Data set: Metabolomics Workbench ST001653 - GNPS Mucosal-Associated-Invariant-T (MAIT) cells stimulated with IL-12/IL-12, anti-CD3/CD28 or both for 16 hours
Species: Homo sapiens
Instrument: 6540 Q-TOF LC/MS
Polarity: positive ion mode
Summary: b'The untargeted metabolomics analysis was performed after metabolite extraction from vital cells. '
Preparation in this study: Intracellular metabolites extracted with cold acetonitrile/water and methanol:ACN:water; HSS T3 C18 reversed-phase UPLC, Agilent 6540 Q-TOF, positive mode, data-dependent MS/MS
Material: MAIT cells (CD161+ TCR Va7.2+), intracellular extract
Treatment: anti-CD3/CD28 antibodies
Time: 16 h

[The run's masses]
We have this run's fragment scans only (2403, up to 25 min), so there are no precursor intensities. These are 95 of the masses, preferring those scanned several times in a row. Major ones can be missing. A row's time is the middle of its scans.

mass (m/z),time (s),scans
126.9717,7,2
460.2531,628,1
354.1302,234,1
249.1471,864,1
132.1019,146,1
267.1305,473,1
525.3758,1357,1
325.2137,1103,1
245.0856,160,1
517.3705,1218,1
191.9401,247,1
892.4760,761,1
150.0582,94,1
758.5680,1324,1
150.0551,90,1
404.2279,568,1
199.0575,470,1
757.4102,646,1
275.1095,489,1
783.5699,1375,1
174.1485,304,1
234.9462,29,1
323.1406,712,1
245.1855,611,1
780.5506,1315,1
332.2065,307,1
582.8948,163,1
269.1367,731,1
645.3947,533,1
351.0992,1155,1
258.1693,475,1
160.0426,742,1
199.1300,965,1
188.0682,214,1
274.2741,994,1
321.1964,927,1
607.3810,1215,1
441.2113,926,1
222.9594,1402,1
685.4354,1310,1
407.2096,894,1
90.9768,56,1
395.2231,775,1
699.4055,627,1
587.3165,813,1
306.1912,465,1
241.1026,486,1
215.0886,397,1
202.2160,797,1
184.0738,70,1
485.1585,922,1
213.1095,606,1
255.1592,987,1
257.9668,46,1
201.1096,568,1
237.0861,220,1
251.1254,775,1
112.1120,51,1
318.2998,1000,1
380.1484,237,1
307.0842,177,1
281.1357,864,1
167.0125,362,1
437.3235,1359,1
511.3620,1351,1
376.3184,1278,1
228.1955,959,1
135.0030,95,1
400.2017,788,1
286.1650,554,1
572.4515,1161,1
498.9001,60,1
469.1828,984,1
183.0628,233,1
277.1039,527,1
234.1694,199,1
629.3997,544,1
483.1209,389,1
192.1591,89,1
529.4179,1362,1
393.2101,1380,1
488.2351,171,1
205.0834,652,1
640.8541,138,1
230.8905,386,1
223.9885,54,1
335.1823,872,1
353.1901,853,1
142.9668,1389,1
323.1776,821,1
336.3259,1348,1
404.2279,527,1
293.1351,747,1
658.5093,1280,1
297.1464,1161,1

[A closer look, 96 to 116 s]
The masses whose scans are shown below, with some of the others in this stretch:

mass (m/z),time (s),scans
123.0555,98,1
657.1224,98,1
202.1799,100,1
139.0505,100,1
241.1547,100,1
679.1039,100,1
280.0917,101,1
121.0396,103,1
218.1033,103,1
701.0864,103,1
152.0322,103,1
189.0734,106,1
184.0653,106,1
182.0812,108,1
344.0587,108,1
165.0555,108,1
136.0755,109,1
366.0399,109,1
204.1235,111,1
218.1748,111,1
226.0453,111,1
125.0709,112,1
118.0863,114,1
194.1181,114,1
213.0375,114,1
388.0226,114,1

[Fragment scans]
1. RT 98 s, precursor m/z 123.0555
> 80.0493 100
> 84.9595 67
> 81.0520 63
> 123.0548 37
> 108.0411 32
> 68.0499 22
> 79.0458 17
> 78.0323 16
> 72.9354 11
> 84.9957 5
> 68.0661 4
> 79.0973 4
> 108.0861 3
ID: [M+H]+ of C6H6N2O; a weak lead is Nicotinamide, NC(=O)c1cccnc1 or something close to it. Much of the strong signal is not assigned to this ion.

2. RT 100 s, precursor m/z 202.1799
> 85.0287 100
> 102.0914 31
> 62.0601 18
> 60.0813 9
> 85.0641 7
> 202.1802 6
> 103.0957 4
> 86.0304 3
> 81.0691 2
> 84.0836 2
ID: [M+H]+ of C11H23NO2; a weak lead is 4-Hydroxy-1-(2-hydroxyethyl)-2,2,6,6-tetramethylpiperidine, CC1(C)CC(O)CC(C)(C)N1CCO or something close to it. Estimated probability 0.62.
Peak formulas, by exact mass:
202.1802: precursor
102.0914: C5H12NO+
85.0641: C5H9O+
85.0287: C4H5O2+
62.0601: C2H8NO+
60.0813: C3H10N+
Candidates for C11H23NO2 [M+H]+, with the chance of each:
0.37 4-Hydroxy-1-(2-hydroxyethyl)-2,2,6,6-tetramethylpiperidine, CC1(C)CC(O)CC(C)(C)N1CCO
0.09 1-(2-hydroxyethyl)-2,2,5,5-tetramethylpiperidin-4-ol, CC1(C)CN(CCO)C(C)(C)CC1O
0.04 1-hydroxy-2,2,6-trimethyl-6-propylpiperidin-4-ol, CCCC1(C)CC(O)CC(C)(C)N1O
0.03 1-(2-hydroxyethyl)-2,2,5,6-tetramethylpiperidin-4-ol, CC1C(O)CC(C)(C)N(CCO)C1C
0.03 1-(2-hydroxyethyl)-2,2,6,6-tetramethylpiperidin-3-ol, CC1(C)CCC(O)C(C)(C)N1CCO
0.44 other

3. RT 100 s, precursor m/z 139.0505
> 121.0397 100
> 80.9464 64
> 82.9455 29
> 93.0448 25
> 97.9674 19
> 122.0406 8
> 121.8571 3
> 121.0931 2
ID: C6H7N2O2+; most likely C6H6N2O2 as [M+H]+. No structure assigned. Estimated probability 0.98.
Peak formulas, by exact mass:
121.0397: C6H5N2O+ (loss of H2O)
93.0448: C5H5N2+ (loss of CH2O2)
Candidates for C6H6N2O2 [M+H]+, with the chance of each:
0.42 Urocanic acid, O=C(O)C=Cc1cnc[nH]1
0.10 2-(1H-pyrimidin-6-ylidene)acetic acid, O=C(O)C=C1C=CN=CN1
0.05 N=C1N=CC=CC1C(=O)O (in silico)
0.43 other

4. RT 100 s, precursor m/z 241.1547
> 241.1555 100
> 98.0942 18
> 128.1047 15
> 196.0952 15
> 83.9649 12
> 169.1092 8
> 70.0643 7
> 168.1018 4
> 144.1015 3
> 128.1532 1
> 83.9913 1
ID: Tentative composition C12H21N2O3+. This scan alone may not settle the call.

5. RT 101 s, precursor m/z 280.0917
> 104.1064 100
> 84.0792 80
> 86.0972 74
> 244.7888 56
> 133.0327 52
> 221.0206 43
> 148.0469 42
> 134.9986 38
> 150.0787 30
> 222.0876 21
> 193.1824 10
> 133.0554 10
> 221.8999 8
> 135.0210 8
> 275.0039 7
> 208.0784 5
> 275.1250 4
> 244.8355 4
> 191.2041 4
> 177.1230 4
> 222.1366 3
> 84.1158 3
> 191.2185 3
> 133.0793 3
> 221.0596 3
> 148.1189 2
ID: [M+Na]+ of C8H20NO6P; best candidate, uncertain: Glycero-3-phosphocholine, C[N+](C)(C)CCOP(=O)([O-])OCC(O)CO.

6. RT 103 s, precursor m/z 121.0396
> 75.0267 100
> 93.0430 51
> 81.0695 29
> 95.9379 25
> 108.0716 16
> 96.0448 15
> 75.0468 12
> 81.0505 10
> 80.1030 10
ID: Ion formula C6H5N2O+; adduct and structure open. This scan alone may not settle the call. Much of the strong signal is not assigned to this ion.

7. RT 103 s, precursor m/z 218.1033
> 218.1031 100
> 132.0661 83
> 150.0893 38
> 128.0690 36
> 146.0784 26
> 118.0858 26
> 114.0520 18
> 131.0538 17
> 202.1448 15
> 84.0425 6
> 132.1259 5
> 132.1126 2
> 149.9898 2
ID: Tentative composition C9H16NO5+. This scan alone may not settle the call. Estimated probability 0.87.
Peak formulas, by exact mass:
218.1031: precursor
132.0661: C5H10NO3+ (loss of C4H6O2)
118.0858: C5H12NO2+

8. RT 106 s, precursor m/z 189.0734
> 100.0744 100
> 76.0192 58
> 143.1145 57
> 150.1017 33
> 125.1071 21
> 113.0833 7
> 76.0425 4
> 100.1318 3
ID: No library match. No confident formula.

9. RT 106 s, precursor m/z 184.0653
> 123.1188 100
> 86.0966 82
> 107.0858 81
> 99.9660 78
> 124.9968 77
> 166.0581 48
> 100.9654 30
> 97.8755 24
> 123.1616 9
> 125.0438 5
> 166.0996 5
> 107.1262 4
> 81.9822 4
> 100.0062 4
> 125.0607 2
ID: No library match. No confident formula. Small ions: 107.0858 C8H11+, 86.0966 C5H12N+.

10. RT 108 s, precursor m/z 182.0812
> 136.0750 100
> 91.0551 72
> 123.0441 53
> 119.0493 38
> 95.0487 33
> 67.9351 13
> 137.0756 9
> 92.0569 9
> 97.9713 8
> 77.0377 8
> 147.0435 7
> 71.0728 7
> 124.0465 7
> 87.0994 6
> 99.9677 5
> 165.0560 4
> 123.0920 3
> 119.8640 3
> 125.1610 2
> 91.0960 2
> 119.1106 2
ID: [M+H]+ of C9H11NO3. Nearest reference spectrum Tyrosine, NC(Cc1ccc(O)cc1)C(=O)O; the fit is partial, so an isomer is as likely. Belongs to Carboxylic acids and derivatives.
Peak formulas, by exact mass:
147.0435: C9H7O2+ (loss of H2O + NH3)
136.0750: C8H10NO+ (loss of CH2O2)
123.0441: C7H7O2+ (loss of C2H5NO)
119.0493: C8H7O+ (loss of CH5NO2)
95.0487: C6H7O+ (loss of C3H5NO2)
91.0551: C7H7+ (loss of C2H5NO3)

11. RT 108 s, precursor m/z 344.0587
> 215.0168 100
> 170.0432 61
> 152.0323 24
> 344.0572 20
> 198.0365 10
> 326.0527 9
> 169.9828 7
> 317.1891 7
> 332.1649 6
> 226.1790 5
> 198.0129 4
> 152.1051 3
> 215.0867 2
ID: C11H15NNaO10+; most likely C11H15NO10 as [M+Na]+. No structure assigned. Estimated probability 0.94.
Peak formulas, by exact mass:
344.0572: precursor
215.0168: C6H8NaO7+
198.0365: C6H9NNaO5+
170.0432: C5H9NNaO4+
152.0323: C5H7NNaO3+
Candidates for C11H15NO10 [M+Na]+, with the chance of each:
0.16 O=C(O)CCC(NC(=O)CC(O)(CC(=O)O)C(=O)O)C(=O)O
0.05 O=C(O)CCC(NC(=O)C(O)(CC(=O)O)CC(=O)O)C(=O)O
0.05 NC(CCC(=O)OC(CC(=O)O)(CC(=O)O)C(=O)O)C(=O)O
0.04 NC(CCC(=O)O)C(=O)OC(CC(=O)O)(CC(=O)O)C(=O)O
0.70 other

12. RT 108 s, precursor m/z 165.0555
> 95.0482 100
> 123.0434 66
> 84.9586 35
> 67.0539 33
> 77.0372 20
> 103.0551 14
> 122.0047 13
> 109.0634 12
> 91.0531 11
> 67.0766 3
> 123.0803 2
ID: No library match. No confident formula. Small ions: 103.0551 C8H7+, 67.0539 C5H7+.

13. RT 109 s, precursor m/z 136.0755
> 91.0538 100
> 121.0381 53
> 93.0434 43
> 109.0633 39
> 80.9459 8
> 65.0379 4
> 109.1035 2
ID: Ion formula C8H10NO+; adduct and structure open. This scan alone may not settle the call.

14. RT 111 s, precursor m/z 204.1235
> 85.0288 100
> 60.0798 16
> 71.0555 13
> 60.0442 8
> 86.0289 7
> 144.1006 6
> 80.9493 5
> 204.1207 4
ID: Tentative composition C9H18NO4+. The call may need more than this one scan. Estimated probability 0.67.
Peak formulas, by exact mass:
204.1207: precursor
85.0288: C4H5O2+
60.0442: C2H6NO+

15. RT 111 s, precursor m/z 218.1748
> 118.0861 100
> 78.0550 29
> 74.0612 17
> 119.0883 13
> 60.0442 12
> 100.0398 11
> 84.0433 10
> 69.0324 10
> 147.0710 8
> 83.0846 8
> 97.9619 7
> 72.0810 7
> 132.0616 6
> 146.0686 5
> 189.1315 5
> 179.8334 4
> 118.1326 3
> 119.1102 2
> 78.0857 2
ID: C11H24NO3+; most likely C11H23NO3 as [M+H]+. No structure assigned. Estimated probability 0.89.
Peak formulas, by exact mass:
118.0861: C5H12NO2+
100.0398: C4H6NO2+
83.0846: C6H11+
78.0550: C2H8NO2+
72.0810: C4H10N+
60.0442: C2H6NO+

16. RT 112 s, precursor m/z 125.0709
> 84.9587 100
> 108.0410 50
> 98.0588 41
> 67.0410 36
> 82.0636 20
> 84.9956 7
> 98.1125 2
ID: C6H9N2O+; most likely C6H8N2O as [M+H]+. No structure assigned.

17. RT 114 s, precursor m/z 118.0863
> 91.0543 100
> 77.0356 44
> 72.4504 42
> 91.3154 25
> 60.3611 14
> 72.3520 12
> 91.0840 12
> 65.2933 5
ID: Ion formula C5H12NO2+; adduct and structure open. Much of the strong signal is not assigned to this ion.

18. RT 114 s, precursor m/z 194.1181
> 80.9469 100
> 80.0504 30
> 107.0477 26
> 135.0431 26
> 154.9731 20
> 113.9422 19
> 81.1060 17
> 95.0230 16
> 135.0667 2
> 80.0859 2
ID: Ion formula C11H16NO2+; adduct and structure open. This scan alone may not settle the call. Much of the strong signal is not assigned to this ion.

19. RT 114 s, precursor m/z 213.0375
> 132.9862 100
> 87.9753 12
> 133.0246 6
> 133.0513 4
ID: Reads as inorganic or metal-containing ion. Estimated probability 0.65.

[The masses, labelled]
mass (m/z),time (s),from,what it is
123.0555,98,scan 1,"tentatively Nicotinamide or an isomer, C6H6N2O [M+H]+ (the spectrum may be mixed)"
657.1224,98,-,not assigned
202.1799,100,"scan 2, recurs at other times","tentatively 4-Hydroxy-1-(2-hydroxyethyl)-2,2,6,6-tetramethylpiperidine or an isomer, C11H23NO2 [M+H]+, usually a lab contaminant (perhaps background, or a peak's tail)"
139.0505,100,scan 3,probably C6H6N2O2 [M+H]+
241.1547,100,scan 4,tentatively C12H21N2O3+
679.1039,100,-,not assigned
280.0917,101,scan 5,"tentatively Glycero-3-phosphocholine, C8H20NO6P [M+Na]+"
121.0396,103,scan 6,probably C6H5N2O+ (the spectrum may be mixed)
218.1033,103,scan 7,tentatively C9H16NO5+
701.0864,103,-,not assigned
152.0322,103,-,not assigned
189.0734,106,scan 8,not assigned
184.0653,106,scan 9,not assigned
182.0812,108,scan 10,"tentatively Tyrosine or an isomer, C9H11NO3 [M+H]+"
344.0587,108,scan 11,probably C11H15NO10 [M+Na]+
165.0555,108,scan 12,not assigned
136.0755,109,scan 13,probably C8H10NO+
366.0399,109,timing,probably [M+2Na-H]+ of the molecule that gives 344.0587 (C11H15NO10)
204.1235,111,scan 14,tentatively C9H18NO4+
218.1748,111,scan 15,probably C11H23NO3 [M+H]+
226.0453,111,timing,probably [M+2Na-H]+ of the molecule that gives 182.0812 (tentatively Tyrosine or an isomer)
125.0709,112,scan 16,probably C6H8N2O [M+H]+
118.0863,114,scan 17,probably C5H12NO2+ (the spectrum may be mixed)
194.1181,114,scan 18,probably C11H16NO2+ (the spectrum may be mixed)
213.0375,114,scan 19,probably an inorganic or metal-containing ion
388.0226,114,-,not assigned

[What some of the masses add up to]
- At 108 s, 2 masses probably come from one molecule, tentatively Tyrosine or an isomer (C9H11NO3): 182.0812 [M+H]+ and 226.0453 [M+2Na-H]+.
- At 108 s, 2 masses probably come from one molecule, C11H15NO10: 344.0587 [M+Na]+ and 366.0399 [M+2Na-H]+.